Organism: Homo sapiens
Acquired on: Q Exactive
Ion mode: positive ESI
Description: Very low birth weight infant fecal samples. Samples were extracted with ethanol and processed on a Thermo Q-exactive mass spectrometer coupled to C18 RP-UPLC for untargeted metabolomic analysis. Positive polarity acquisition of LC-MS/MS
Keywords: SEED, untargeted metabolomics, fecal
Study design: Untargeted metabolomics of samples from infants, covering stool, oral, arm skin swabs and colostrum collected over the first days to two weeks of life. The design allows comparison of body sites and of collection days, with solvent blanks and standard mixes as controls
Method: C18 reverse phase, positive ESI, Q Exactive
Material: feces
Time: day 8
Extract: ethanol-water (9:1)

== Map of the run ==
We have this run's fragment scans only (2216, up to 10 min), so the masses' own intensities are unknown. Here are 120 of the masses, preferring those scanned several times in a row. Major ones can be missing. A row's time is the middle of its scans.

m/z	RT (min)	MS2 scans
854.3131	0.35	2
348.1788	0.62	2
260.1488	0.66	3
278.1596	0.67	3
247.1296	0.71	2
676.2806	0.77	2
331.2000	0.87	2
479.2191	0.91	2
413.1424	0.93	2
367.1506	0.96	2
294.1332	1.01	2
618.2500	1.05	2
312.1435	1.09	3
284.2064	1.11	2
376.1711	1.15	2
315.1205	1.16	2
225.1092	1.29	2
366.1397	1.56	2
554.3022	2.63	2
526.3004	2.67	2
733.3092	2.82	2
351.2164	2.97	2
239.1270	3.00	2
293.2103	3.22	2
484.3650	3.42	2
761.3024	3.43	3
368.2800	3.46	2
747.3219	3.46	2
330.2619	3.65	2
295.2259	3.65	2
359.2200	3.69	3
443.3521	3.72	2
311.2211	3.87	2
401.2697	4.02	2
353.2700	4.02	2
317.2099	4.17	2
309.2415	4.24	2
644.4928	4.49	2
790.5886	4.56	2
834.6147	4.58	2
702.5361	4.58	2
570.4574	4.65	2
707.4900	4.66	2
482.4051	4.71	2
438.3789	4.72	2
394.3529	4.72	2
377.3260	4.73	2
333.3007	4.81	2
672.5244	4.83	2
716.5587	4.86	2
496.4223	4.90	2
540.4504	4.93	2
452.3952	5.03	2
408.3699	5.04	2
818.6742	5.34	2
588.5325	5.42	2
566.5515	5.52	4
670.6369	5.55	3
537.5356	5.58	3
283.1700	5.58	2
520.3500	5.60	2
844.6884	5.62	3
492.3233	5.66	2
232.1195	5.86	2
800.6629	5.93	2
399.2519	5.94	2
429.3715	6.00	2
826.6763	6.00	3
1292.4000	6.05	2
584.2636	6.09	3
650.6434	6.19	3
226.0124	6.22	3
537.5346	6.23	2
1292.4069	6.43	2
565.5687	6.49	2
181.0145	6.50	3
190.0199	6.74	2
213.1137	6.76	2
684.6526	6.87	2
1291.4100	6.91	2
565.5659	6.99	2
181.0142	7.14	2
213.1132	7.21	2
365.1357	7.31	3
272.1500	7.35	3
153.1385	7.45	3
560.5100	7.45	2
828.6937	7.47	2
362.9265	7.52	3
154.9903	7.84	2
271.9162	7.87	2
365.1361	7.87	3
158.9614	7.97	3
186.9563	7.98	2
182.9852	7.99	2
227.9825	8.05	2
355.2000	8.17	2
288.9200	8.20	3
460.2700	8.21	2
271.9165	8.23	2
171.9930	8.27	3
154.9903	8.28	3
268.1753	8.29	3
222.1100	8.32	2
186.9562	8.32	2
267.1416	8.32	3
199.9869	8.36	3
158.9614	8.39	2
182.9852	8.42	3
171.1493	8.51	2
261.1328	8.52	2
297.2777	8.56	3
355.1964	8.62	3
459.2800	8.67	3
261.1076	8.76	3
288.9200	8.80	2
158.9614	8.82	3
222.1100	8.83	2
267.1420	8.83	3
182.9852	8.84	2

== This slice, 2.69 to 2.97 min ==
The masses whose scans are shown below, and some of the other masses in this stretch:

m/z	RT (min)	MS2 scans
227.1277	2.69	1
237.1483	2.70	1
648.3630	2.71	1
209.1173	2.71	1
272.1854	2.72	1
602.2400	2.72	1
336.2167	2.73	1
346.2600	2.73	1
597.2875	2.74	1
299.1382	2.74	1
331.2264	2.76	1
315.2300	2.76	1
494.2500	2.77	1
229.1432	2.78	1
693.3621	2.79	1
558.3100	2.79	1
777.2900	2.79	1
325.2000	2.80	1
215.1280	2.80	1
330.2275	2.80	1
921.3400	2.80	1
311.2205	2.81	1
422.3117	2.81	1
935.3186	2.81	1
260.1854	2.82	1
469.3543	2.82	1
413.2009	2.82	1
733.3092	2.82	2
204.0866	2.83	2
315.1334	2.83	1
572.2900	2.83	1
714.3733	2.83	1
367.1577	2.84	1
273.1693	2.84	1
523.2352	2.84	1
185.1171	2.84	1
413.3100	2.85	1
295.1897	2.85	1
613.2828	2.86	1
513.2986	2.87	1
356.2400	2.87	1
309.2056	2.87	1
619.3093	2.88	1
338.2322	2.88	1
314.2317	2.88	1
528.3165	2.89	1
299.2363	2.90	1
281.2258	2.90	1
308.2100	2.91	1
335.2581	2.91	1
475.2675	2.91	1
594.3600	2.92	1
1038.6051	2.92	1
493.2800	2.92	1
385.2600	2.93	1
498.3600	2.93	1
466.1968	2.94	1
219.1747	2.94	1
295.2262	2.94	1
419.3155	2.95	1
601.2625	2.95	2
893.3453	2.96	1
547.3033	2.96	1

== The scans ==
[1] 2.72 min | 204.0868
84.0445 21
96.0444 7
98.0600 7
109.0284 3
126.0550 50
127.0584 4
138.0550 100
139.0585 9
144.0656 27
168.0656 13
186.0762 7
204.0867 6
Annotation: Composition C8H14NO5+; not identified further. Class: Organooxygen compounds.
Peak formulas, by exact mass: 84.0445 C4H6NO+ (loss of C4H8O4) | 96.0444 C5H6NO+ (loss of C3H8O4) | 98.0600 C5H8NO+ (loss of C3H6O4) | 126.0550 C6H8NO2+ (loss of C2H6O3) | 138.0550 C7H8NO2+ | 144.0656 C6H10NO3+ (loss of C2H4O2) | 168.0656 C8H10NO3+ (loss of 2 H2O) | 186.0762 C8H12NO4+ (loss of H2O) | 204.0867 C8H14NO5+ precursor

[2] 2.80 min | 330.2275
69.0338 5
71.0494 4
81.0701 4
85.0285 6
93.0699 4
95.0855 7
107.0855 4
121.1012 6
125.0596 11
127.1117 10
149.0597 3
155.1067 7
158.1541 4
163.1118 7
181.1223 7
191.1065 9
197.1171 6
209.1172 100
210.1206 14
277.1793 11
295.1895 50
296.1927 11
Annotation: C17H32NO5+; most likely C17H28O5 as [M+NH4]+. No structure assigned. Much of the strong signal is not assigned to this ion.

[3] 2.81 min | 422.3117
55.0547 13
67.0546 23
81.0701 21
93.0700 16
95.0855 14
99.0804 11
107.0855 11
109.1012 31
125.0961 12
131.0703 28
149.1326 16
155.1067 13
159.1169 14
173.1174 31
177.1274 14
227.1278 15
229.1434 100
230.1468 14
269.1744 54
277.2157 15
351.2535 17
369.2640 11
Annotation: Probably MG 18:1;O3, C21H40O7, as [M+NH4]+.
Peak formulas, by exact mass: 55.0547 C4H7+ | 67.0546 C5H7+ | 81.0701 C6H9+ | 93.0700 C7H9+ | 95.0855 C7H11+ | 99.0804 C6H11O+ | 107.0855 C8H11+ | 109.1012 C8H13+ | 125.0961 C8H13O+ | 131.0703 C6H11O3+ | 149.1326 C11H17+ | 155.1067 C9H15O2+ | 159.1169 C12H15+ | 173.1174 C9H17O3+ | 177.1274 C12H17O+ | 227.1278 C12H19O4+ | 229.1434 C12H21O4+ | 277.2157 C18H29O2+ | 351.2535 C21H35O4+ | 369.2640 C21H37O5+ (loss of 2 H2O + NH3)

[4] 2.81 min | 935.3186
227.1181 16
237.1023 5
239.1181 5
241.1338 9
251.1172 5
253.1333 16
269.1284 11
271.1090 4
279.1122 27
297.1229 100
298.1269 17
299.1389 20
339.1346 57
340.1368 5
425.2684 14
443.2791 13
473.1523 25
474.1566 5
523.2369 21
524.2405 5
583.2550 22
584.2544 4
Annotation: C45H51N4O18+; most likely C45H50N4O18 as [M+H]+. No structure assigned. Class: Tetrapyrroles and derivatives.
Peak formulas, by exact mass: 227.1181 C14H15N2O+ | 237.1023 C15H13N2O+ | 239.1181 C15H15N2O+ | 241.1338 C15H17N2O+ | 251.1172 C16H15N2O+ | 253.1333 C16H17N2O+ | 269.1284 C16H17N2O2+ | 271.1090 C15H15N2O3+ | 279.1122 C17H15N2O2+ | 297.1229 C17H17N2O3+ | 299.1389 C17H19N2O3+ | 339.1346 C19H19N2O4+

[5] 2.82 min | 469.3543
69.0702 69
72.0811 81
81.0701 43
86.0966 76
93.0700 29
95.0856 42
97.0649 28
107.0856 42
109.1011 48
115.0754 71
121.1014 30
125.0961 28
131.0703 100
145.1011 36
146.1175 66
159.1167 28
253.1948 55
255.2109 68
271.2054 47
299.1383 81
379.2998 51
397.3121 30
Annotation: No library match. No formula scored well. Low-mass fragments fit 159.1167 C12H15+, 145.1011 C11H13+, 121.1014 C9H13+, 109.1011 C8H13+, 107.0856 C8H11+, 95.0856 C7H11+, 93.0700 C7H9+, 86.0966 C5H12N+, 81.0701 C6H9+, 72.0811 C4H10N+, 69.0702 C5H9+.

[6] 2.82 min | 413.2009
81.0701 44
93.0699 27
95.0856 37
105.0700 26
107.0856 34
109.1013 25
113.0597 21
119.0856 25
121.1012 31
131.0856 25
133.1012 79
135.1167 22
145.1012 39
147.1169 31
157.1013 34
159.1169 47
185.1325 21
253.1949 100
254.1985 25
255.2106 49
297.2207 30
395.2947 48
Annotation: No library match. Tentative formulas, best first: C22H29N4O2S+, score 0.13. Low-mass fragments fit 159.1169 C12H15+, 157.1013 C12H13+, 147.1169 C11H15+, 145.1012 C11H13+, 135.1167 C10H15+, 133.1012 C10H13+, 131.0856 C10H11+, 121.1012 C9H13+, 119.0856 C9H11+, 109.1013 C8H13+, 107.0856 C8H11+, 105.0700 C8H9+, 95.0856 C7H11+, 93.0699 C7H9+, 81.0701 C6H9+.

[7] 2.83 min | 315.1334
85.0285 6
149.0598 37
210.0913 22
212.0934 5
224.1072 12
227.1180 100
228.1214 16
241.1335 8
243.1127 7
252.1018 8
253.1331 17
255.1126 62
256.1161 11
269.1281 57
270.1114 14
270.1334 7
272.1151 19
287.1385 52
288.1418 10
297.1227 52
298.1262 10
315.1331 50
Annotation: C17H19N2O4+; most likely C17H18N2O4 as [M+H]+. No structure assigned. Class: Tetrapyrroles and derivatives.
Peak formulas, by exact mass: 85.0285 C4H5O2+ | 149.0598 C9H9O2+ (loss of C8H10N2O2) | 210.0913 C14H12NO+ (loss of C3H7NO3) | 224.1072 C15H14NO+ (loss of C2H5NO3) | 227.1180 C14H15N2O+ (loss of C3H4O3) | 241.1335 C15H17N2O+ (loss of C2H2O3) | 243.1127 C14H15N2O2+ (loss of C3H4O2) | 252.1018 C16H14NO2+ (loss of CH5NO2) | 253.1331 C16H17N2O+ (loss of CH2O3) | 255.1126 C15H15N2O2+ (loss of C2H4O2) | 269.1281 C16H17N2O2+ (loss of CH2O2) | 270.1114 C16H16NO3+ (loss of CH3NO) | 272.1151 C15H16N2O3+• | 287.1385 C16H19N2O3+ (loss of CO) | 297.1227 C17H17N2O3+ (loss of H2O) | 315.1331 C17H19N2O4+ precursor
Ranked candidates for C17H18N2O4 [M+H]+: C=CC1=C(C)C(=O)NC1=Cc1[nH]c(C=O)c(CCC(=O)O)c1C: 0.18 | C=CC1=C(C)C(=Cc2[nH]c(C=O)c(CCC(=O)O)c2C)NC1=O: 0.09 | not listed: 0.73

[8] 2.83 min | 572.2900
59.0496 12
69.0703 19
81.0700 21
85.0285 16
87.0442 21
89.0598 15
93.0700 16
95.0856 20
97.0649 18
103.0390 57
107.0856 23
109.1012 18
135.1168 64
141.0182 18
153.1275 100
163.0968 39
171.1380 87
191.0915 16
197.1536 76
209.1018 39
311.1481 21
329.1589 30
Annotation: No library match. Tentative formulas, best first: C28H46NO9S+, score 0.13. Low-mass fragments fit 135.1168 C10H15+, 109.1012 C8H13+, 107.0856 C8H11+, 103.0390 C4H7O3+, 95.0856 C7H11+, 93.0700 C7H9+, 89.0598 C4H9O2+, 87.0442 C4H7O2+, 85.0285 C4H5O2+, 81.0700 C6H9+, 69.0703 C5H9+, 59.0496 C3H7O+.

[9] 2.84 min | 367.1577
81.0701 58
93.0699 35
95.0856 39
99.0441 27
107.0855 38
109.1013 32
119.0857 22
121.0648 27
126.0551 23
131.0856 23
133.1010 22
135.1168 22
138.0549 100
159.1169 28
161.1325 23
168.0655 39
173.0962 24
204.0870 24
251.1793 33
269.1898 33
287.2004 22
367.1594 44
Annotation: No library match. No formula scored well. Precursor loses SO3 to 287.2004. Low-mass fragments fit 161.1325 C12H17+, 159.1169 C12H15+, 135.1168 C10H15+, 133.1010 C10H13+, 131.0856 C10H11+, 119.0857 C9H11+, 109.1013 C8H13+, 107.0855 C8H11+, 95.0856 C7H11+, 93.0699 C7H9+, 81.0701 C6H9+.

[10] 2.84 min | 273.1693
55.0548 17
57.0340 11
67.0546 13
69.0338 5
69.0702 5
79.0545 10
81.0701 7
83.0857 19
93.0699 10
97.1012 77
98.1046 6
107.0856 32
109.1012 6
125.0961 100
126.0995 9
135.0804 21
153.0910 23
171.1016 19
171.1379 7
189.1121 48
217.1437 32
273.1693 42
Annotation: C14H25O5+; most likely C14H24O5 as [M+H]+. No structure assigned.
Peak formulas, by exact mass: 55.0548 C4H7+ | 57.0340 C3H5O+ | 67.0546 C5H7+ | 69.0338 C4H5O+ | 69.0702 C5H9+ | 79.0545 C6H7+ (loss of C8H18O5) | 81.0701 C6H9+ (loss of C8H16O5) | 83.0857 C6H11+ (loss of C8H14O5) | 93.0699 C7H9+ (loss of C7H16O5) | 97.1012 C7H13+ (loss of C7H12O5) | 107.0856 C8H11+ (loss of C6H14O5) | 109.1012 C8H13+ (loss of C6H12O5) | 125.0961 C8H13O+ (loss of C6H12O4) | 135.0804 C9H11O+ | 153.0910 C9H13O2+ (loss of C5H12O3) | 171.1016 C9H15O3+ (loss of C5H10O2) | 171.1379 C10H19O2+ (loss of C4H6O3) | 189.1121 C9H17O4+ (loss of C5H8O) | 217.1437 C11H21O4+ (loss of C3H4O) | 273.1693 C14H25O5+ precursor

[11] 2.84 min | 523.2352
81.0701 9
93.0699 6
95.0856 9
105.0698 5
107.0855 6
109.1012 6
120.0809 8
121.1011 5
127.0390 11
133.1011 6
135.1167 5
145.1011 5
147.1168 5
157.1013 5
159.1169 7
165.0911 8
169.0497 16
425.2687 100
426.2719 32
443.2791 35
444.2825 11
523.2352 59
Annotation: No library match. No formula scored well. Precursor loses SO3 to 443.2791. Low-mass fragments fit 159.1169 C12H15+, 157.1013 C12H13+, 147.1168 C11H15+, 135.1167 C10H15+, 133.1011 C10H13+, 121.1011 C9H13+, 120.0809 C8H10N+, 109.1012 C8H13+, 107.0855 C8H11+, 95.0856 C7H11+, 93.0699 C7H9+, 81.0701 C6H9+.

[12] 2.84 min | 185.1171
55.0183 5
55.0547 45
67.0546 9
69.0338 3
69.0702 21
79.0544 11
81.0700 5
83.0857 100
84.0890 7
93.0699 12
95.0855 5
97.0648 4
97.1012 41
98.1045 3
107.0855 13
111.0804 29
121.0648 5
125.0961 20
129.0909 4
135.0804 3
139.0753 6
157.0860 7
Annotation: Level 3: related to the [M+H-H2O]+ ion of Suberic acid, O=C(O)CCCCCCC(=O)O, with +C2H4 (+28.0313 Da). Ion formula C10H17O3+. The link is tentative.
Peak formulas, by exact mass: 55.0183 C3H3O+ (loss of C7H14O2) | 55.0547 C4H7+ (loss of C6H10O3) | 67.0546 C5H7+ (loss of C5H10O3) | 69.0702 C5H9+ (loss of C5H8O3) | 79.0544 C6H7+ (loss of C4H10O3) | 81.0700 C6H9+ (loss of C4H8O3) | 83.0857 C6H11+ (loss of C4H6O3) | 93.0699 C7H9+ (loss of C3H8O3) | 95.0855 C7H11+ (loss of C3H6O3) | 97.0648 C6H9O+ (loss of C4H8O2) | 97.1012 C7H13+ (loss of C3H4O3) | 107.0855 C8H11+ (loss of C2H6O3) | 111.0804 C7H11O+ (loss of C3H6O2) | 121.0648 C8H9O+ | 125.0961 C8H13O+ (loss of C2H4O2) | 139.0753 C8H11O2+ (loss of C2H6O) | 157.0860 C8H13O3+ (loss of C2H4)

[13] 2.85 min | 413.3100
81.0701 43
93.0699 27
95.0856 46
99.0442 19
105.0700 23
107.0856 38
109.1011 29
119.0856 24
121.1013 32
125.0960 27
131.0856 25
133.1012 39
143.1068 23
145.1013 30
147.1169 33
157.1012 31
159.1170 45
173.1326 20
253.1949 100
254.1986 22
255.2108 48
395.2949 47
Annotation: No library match. No formula scored well. Low-mass fragments fit 173.1326 C13H17+, 159.1170 C12H15+, 157.1012 C12H13+, 147.1169 C11H15+, 145.1013 C11H13+, 133.1012 C10H13+, 131.0856 C10H11+, 121.1013 C9H13+, 119.0856 C9H11+, 109.1011 C8H13+, 107.0856 C8H11+, 105.0700 C8H9+, 95.0856 C7H11+, 93.0699 C7H9+, 81.0701 C6H9+.

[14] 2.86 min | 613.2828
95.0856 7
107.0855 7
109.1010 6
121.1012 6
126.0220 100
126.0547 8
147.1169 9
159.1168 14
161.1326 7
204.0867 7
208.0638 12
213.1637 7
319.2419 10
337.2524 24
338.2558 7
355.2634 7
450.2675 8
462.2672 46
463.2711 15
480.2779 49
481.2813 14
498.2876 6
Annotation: Tentatively 3-Sulfocholyltaurine, CC(CCC(=O)NCCS(=O)(=O)O)C1CCC2C3C(O)CC4CC(OS(=O)(=O)O)CCC4(C)C3CC(O)C12C or a related isomer (C26H45NO10S2, [M+NH4]+). Class: Steroids and steroid derivatives.
Peak formulas, by exact mass: 95.0856 C7H11+ | 107.0855 C8H11+ | 109.1010 C8H13+ | 121.1012 C9H13+ | 126.0220 C2H8NO3S+ | 126.0547 C6H8NO2+ | 147.1169 C11H15+ | 159.1168 C12H15+ | 161.1326 C12H17+ | 208.0638 C7H14NO4S+ | 213.1637 C16H21+ | 355.2634 C24H35O2+ | 462.2672 C22H40NO9+ (loss of C4H9NOS2) | 480.2779 C22H42NO10+ (loss of C4H7NS2)
Ranked candidates for C26H45NO10S2 [M+NH4]+: 3-Sulfocholyltaurine, CC(CCC(=O)NCCS(=O)(=O)O)C1CCC2C3C(O)CC4CC(OS(=O)(=O)O)CCC4(C)C3CC(O)C12C: 0.22 | CC(CCC(=O)NCCS(=O)(=O)O)C1CCC2C3C(OS(=O)(=O)O)CC4CC(O)CCC4(C)C3CC(O)C12C: 0.16 | not listed: 0.62

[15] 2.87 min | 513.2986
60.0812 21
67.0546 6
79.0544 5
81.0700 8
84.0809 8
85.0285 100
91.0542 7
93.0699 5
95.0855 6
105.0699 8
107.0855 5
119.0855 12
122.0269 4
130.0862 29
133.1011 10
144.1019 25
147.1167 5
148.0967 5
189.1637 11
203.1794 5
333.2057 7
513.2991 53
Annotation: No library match. Tentative formulas, best first: C26H45N2O6S+, score 0.29. Low-mass fragments fit 133.1011 C10H13+, 119.0855 C9H11+, 105.0699 C8H9+, 95.0855 C7H11+, 93.0699 C7H9+, 91.0542 C7H7+, 85.0285 C4H5O2+, 84.0809 C5H10N+, 81.0700 C6H9+, 79.0544 C6H7+, 67.0546 C5H7+, 60.0812 C3H10N+.

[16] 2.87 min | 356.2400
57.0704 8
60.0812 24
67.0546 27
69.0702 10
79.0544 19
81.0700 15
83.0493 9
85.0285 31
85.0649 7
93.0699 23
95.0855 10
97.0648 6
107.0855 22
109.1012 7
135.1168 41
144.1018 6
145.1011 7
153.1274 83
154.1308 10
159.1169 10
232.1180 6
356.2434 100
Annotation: C19H34NO5+; most likely C19H33NO5 as [M+H]+. No structure assigned.
Peak formulas, by exact mass: 57.0704 C4H9+ | 60.0812 C3H10N+ | 67.0546 C5H7+ | 69.0702 C5H9+ | 79.0544 C6H7+ | 81.0700 C6H9+ | 83.0493 C5H7O+ | 85.0285 C4H5O2+ | 85.0649 C5H9O+ | 93.0699 C7H9+ | 95.0855 C7H11+ | 97.0648 C6H9O+ | 107.0855 C8H11+ | 109.1012 C8H13+ | 135.1168 C10H15+ | 144.1018 C7H14NO2+ | 145.1011 C11H13+ | 153.1274 C10H17O+ | 159.1169 C12H15+ | 232.1180 C10H18NO5+ (loss of C9H16) | 356.2434 C19H34NO5+ precursor

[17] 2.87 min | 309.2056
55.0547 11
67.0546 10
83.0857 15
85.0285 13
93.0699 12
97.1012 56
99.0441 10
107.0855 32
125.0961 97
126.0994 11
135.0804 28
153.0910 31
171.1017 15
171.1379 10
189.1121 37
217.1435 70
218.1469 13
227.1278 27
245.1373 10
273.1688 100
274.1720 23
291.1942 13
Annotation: Best ion formula, uncertain: C18H29O4+.
Peak formulas, by exact mass: 55.0547 C4H7+ | 67.0546 C5H7+ | 83.0857 C6H11+ | 85.0285 C4H5O2+ | 93.0699 C7H9+ | 97.1012 C7H13+ | 99.0441 C5H7O2+ | 107.0855 C8H11+ | 125.0961 C8H13O+ (loss of C10H16O3) | 135.0804 C9H11O+ (loss of C9H18O3) | 153.0910 C9H13O2+ (loss of C9H16O2) | 171.1017 C9H15O3+ (loss of C9H14O) | 171.1379 C10H19O2+ (loss of C8H10O2) | 189.1121 C9H17O4+ (loss of C9H12) | 217.1435 C11H21O4+ (loss of C7H8) | 227.1278 C12H19O4+ (loss of C6H10) | 291.1942 C18H27O3+ (loss of H2O)

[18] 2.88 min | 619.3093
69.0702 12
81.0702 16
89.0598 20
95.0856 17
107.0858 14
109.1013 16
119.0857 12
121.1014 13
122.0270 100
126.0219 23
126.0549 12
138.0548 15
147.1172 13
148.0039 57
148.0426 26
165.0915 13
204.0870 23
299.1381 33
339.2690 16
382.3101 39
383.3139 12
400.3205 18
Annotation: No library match. No formula scored well. Low-mass fragments fit 147.1172 C11H15+, 121.1014 C9H13+, 119.0857 C9H11+, 109.1013 C8H13+, 107.0858 C8H11+, 95.0856 C7H11+, 89.0598 C4H9O2+, 81.0702 C6H9+, 69.0702 C5H9+.

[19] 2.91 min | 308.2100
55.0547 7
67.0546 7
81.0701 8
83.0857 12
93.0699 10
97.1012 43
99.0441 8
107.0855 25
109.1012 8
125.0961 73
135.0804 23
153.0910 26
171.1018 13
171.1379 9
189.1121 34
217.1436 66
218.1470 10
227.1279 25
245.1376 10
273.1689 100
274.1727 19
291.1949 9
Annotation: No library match. No formula scored well. Low-mass fragments fit 109.1012 C8H13+, 107.0855 C8H11+, 97.1012 C7H13+, 93.0699 C7H9+, 83.0857 C6H11+, 81.0701 C6H9+, 67.0546 C5H7+, 55.0547 C4H7+.

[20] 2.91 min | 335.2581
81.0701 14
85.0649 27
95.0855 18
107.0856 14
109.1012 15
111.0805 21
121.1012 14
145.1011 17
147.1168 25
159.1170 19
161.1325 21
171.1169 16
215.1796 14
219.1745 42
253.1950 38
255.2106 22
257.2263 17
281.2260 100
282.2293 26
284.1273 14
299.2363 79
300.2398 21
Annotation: C21H35O3+; most likely C21H34O3 as [M+H]+. No structure assigned. Class: Steroids and steroid derivatives.
Peak formulas, by exact mass: 81.0701 C6H9+ | 85.0649 C5H9O+ | 95.0855 C7H11+ | 107.0856 C8H11+ | 109.1012 C8H13+ | 111.0805 C7H11O+ | 121.1012 C9H13+ | 145.1011 C11H13+ (loss of C10H22O3) | 147.1168 C11H15+ (loss of C10H20O3) | 159.1170 C12H15+ (loss of C9H20O3) | 161.1325 C12H17+ (loss of C9H18O3) | 171.1169 C13H15+ | 215.1796 C16H23+ (loss of C5H12O3) | 219.1745 C15H23O+ (loss of C6H12O2) | 253.1950 C19H25+ | 255.2106 C19H27+ | 257.2263 C19H29+ (loss of C2H6O3) | 281.2260 C21H29+ (loss of 3 H2O) | 299.2363 C21H31O+ (loss of 2 H2O)
Ranked candidates for C21H34O3 [M+H]+: CC(=O)C1CCC2C3CC(O)C4CC(O)CCC4(C)C3CCC12C: 0.17 | 5alpha-pregnan-3alpha,11beta-diol-20-one, CC(=O)C1CCC2C3CCC4CC(O)CCC4(C)C3C(O)CC12C: 0.15 | CC(=O)C1(O)CCC2C3CCC4CC(O)CCC4(C)C3CCC21C: 0.12 | 3alpha,12alpha-Dihydroxy-5beta-pregnan-20-one, CC(=O)C1CCC2C3CCC4CC(O)CCC4(C)C3CC(O)C12C: 0.09 | CC(=O)C1CC(O)C2C3CCC4CCCCC4(C)C3CC(O)C12C: 0.04 | not listed: 0.43

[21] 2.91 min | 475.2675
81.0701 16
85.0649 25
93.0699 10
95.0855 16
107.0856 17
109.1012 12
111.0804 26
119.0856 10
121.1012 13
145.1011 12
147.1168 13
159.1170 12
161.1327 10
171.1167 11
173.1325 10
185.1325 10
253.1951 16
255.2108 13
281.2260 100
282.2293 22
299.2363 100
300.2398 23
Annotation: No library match. No formula scored well. Precursor loses C6H8O6 to 299.2363. Low-mass fragments fit 173.1325 C13H17+, 171.1167 C13H15+, 161.1327 C12H17+, 159.1170 C12H15+, 147.1168 C11H15+, 145.1011 C11H13+, 121.1012 C9H13+, 119.0856 C9H11+, 109.1012 C8H13+, 107.0856 C8H11+, 95.0855 C7H11+, 93.0699 C7H9+, 81.0701 C6H9+.

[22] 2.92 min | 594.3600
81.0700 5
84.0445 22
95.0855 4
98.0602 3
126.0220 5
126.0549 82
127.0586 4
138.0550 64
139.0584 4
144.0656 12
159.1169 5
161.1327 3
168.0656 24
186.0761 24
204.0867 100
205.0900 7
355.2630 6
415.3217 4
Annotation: Tentatively CC(=O)NC1C(OC2C=C3CC(O)CCC3(C)C3CCC4(C)C(C(C)CCC(=O)O)CCC4C23)OC(CO)C(O)C1O or a related isomer (C32H51NO9, [M+H]+). Class: Steroids and steroid derivatives.
Peak formulas, by exact mass: 81.0700 C6H9+ | 84.0445 C4H6NO+ | 126.0549 C6H8NO2+ | 138.0550 C7H8NO2+ | 144.0656 C6H10NO3+ | 159.1169 C12H15+ | 168.0656 C8H10NO3+ | 186.0761 C8H12NO4+ | 204.0867 C8H14NO5+ | 355.2630 C24H35O2+ | 415.3217 C27H43O3+ (loss of C5H9NO6)
Ranked candidates: CC(=O)NC1C(OC2C=C3CC(O)CCC3(C)C3CCC4(C)C(C(C)CCC(=O)O)CCC4C23)OC(CO)C(O)C1O as [M+H]+: 0.34 | CC(=O)NC1C(OC2CCC3(C)C(C2)C(O)C(O)C2C4CCC(C(C)CCC(=O)O)C4(C)CCC23)OC(CO)C(O)C1O as [M+H-H2O]+: 0.08 | not listed: 0.58

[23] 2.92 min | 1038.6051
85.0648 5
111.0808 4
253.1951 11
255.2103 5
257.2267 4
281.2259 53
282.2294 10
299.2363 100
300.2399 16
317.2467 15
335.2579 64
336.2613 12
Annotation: C54H88NO18+; most likely C27H42O9 as [2M+NH4]+. No structure assigned. This ion alone may not settle the call.
Peak formulas, by exact mass: 85.0648 C5H9O+ | 111.0808 C7H11O+ | 253.1951 C19H25+ | 255.2103 C19H27+ | 281.2259 C21H29+ | 299.2363 C21H31O+ | 317.2467 C21H33O2+ | 335.2579 C21H35O3+

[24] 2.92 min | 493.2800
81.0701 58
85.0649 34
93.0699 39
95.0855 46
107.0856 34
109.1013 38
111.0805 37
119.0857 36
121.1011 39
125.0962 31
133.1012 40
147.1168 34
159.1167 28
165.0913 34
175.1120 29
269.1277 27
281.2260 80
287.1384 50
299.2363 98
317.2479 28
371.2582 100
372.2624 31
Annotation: Appears at about the same time as scan 23, and together they fit one molecule, C27H42O9, as [2M+NH4]+ there and [M+H-H2O]+ here. That would make the ion C27H41O8+.
Peak formulas, by exact mass: 81.0701 C6H9+ | 85.0649 C5H9O+ | 93.0699 C7H9+ | 95.0855 C7H11+ | 107.0856 C8H11+ | 109.1013 C8H13+ | 111.0805 C7H11O+ | 119.0857 C9H11+ | 121.1011 C9H13+ | 125.0962 C8H13O+ | 133.1012 C10H13+ | 147.1168 C11H15+ | 159.1167 C12H15+ | 165.0913 C10H13O2+ | 175.1120 C12H15O+ | 281.2260 C21H29+ | 299.2363 C21H31O+ (loss of C6H10O7) | 317.2479 C21H33O2+ (loss of C6H8O6) | 371.2582 C24H35O3+ (loss of C3H6O5)

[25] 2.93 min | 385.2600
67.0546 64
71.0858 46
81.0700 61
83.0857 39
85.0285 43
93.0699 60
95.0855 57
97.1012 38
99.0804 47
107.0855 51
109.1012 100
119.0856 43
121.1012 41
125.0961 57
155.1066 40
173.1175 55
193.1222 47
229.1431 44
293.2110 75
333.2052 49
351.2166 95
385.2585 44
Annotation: Tentatively the lipid MG 18:3;O2 (C21H36O6, [M+H]+).
Peak formulas, by exact mass: 67.0546 C5H7+ | 71.0858 C5H11+ | 81.0700 C6H9+ | 83.0857 C6H11+ | 85.0285 C4H5O2+ | 93.0699 C7H9+ | 95.0855 C7H11+ | 97.1012 C7H13+ | 99.0804 C6H11O+ | 107.0855 C8H11+ | 109.1012 C8H13+ | 119.0856 C9H11+ | 121.1012 C9H13+ | 125.0961 C8H13O+ | 155.1066 C9H15O2+ | 173.1175 C9H17O3+ | 193.1222 C12H17O2+ (loss of C9H20O4) | 229.1431 C12H21O4+ (loss of C9H16O2) | 293.2110 C18H29O3+ (loss of C3H8O3) | 333.2052 C20H29O4+ | 351.2166 C20H31O5+ | 385.2585 C21H37O6+ precursor

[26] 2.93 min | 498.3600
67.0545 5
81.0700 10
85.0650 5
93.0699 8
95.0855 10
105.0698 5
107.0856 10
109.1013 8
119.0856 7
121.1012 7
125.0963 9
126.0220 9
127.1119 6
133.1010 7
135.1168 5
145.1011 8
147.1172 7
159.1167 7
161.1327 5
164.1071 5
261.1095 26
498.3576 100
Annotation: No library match. No formula scored well. Low-mass fragments fit 161.1327 C12H17+, 159.1167 C12H15+, 147.1172 C11H15+, 145.1011 C11H13+, 135.1168 C10H15+, 133.1010 C10H13+, 121.1012 C9H13+, 119.0856 C9H11+, 109.1013 C8H13+, 107.0856 C8H11+, 105.0698 C8H9+, 95.0855 C7H11+, 93.0699 C7H9+, 81.0700 C6H9+, 67.0545 C5H7+.

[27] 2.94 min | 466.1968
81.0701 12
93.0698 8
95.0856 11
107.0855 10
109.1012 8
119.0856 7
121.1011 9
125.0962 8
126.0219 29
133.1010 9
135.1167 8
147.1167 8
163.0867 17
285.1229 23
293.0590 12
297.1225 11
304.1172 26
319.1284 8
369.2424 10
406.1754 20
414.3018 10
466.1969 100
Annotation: C25H28N3O6+; most likely C25H27N3O6 as [M+H]+. No structure assigned. Class: Tetrapyrroles and derivatives. A better scan would help confirm this.
Peak formulas, by exact mass: 81.0701 C6H9+ | 93.0698 C7H9+ | 95.0856 C7H11+ | 107.0855 C8H11+ | 109.1012 C8H13+ | 119.0856 C9H11+ | 121.1011 C9H13+ | 125.0962 C8H13O+ | 133.1010 C10H13+ | 135.1167 C10H15+ | 147.1167 C11H15+ | 163.0867 C9H11N2O+ | 285.1229 C16H17N2O3+ (loss of C9H11NO3) | 297.1225 C17H17N2O3+ (loss of C8H11NO3) | 304.1172 C16H18NO5+ (loss of C9H10N2O) | 319.1284 C16H19N2O5+ (loss of C9H9NO) | 406.1754 C23H24N3O4+ (loss of C2H4O2) | 466.1969 C25H28N3O6+ precursor
Ranked candidates for C25H27N3O6 [M+H]+: Uroerythrin, C=CC1=C(C)C(=O)N=C1C=c1[nH]c(=Cc2[nH]c(O)c(C)c2CCC(=O)O)c(CCC(=O)O)c1C: 0.24 | C=CC1=C(C)C(=Cc2[nH]c(C=C3NC(=O)C(C)=C3CCC(=O)O)c(CCC(=O)O)c2C)NC1=O: 0.20 | not listed: 0.56

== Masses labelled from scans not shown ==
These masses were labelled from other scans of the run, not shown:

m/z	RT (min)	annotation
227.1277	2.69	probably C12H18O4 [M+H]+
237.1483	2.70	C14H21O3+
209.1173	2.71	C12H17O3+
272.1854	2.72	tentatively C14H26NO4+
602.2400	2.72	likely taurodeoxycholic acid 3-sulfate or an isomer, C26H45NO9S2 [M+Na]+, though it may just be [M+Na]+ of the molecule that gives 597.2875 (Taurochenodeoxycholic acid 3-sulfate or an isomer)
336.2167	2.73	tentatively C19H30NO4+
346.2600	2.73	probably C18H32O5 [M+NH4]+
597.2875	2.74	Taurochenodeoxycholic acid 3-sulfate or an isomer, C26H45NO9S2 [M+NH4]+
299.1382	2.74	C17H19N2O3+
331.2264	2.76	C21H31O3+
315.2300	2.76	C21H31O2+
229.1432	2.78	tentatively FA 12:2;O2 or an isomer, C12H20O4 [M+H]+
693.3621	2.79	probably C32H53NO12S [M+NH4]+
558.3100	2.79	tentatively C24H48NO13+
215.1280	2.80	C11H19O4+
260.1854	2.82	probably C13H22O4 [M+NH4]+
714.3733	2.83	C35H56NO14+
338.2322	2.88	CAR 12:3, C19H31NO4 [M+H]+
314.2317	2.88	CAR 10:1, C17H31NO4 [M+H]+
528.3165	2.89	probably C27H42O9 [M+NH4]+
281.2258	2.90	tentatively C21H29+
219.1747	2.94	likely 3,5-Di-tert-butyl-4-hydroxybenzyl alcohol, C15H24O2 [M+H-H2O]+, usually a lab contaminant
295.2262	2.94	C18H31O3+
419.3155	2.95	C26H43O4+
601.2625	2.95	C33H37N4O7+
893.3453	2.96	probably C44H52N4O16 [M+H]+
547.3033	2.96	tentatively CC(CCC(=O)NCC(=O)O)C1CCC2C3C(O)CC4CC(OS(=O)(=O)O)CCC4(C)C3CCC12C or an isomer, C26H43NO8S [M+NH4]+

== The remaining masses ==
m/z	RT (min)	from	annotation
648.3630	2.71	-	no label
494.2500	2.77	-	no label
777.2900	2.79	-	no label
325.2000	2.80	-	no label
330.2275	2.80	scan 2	probably C17H28O5 [M+NH4]+ (the spectrum may be mixed)
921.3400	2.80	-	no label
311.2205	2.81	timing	probably [M+H-H2O]+ of the molecule that gives 346.2600 (C18H32O5)
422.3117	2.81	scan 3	likely MG 18:1;O3, C21H40O7 [M+NH4]+
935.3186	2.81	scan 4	probably C45H50N4O18 [M+H]+
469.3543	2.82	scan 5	no label
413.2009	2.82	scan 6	no label
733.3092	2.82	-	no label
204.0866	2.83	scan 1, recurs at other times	C8H14NO5+ (perhaps background, or a peak's tail)
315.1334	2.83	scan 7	probably C17H18N2O4 [M+H]+
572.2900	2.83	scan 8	no label
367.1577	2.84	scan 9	no label
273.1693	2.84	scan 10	probably C14H24O5 [M+H]+
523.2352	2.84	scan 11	no label
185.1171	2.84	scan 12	C10H17O3+
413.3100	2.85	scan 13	no label
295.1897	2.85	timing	probably [M+H-H2O]+ of the molecule that gives 330.2275 (C17H28O5)
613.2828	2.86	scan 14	tentatively 3-Sulfocholyltaurine or an isomer, C26H45NO10S2 [M+NH4]+
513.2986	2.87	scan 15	no label
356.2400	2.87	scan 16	probably C19H33NO5 [M+H]+
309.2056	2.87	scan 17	tentatively C18H29O4+
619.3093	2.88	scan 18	no label
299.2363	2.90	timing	probably [M+H-2H2O]+ of the molecule that gives 335.2581 (C21H34O3)
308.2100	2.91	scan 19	no label
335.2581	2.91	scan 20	probably C21H34O3 [M+H]+
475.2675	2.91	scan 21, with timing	probably [M+H-2H2O]+ of the molecule that gives 528.3165 (C27H42O9)
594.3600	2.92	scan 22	tentatively CC(=O)NC1C(OC2C=C3CC(O)CCC3(C)C3CCC4(C)C(C(C)CCC(=O)O)CCC4C23)OC(CO)C(O)C1O or an isomer, C32H51NO9 [M+H]+
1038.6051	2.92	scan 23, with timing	probably [2M+NH4]+ of the molecule that gives 528.3165 (C27H42O9)
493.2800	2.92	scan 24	tentatively C27H41O8+
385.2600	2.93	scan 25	tentatively MG 18:3;O2, C21H36O6 [M+H]+
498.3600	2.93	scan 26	no label
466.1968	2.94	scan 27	probably C25H27N3O6 [M+H]+

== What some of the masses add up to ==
- At 2.73 min, 2 masses probably come from one molecule, C18H32O5: 346.2600 [M+NH4]+ and 311.2205 [M+H-H2O]+.
- At 2.80 min, 2 masses probably come from one molecule, C17H28O5: 330.2275 [M+NH4]+ and 295.1897 [M+H-H2O]+.
- At 2.89 min, 3 masses probably come from one molecule, C27H42O9: 528.3165 [M+NH4]+, 475.2675 [M+H-2H2O]+ and 1038.6051 [2M+NH4]+.
- At 2.91 min, 2 masses probably come from one molecule, C21H34O3: 335.2581 [M+H]+ and 299.2363 [M+H-2H2O]+.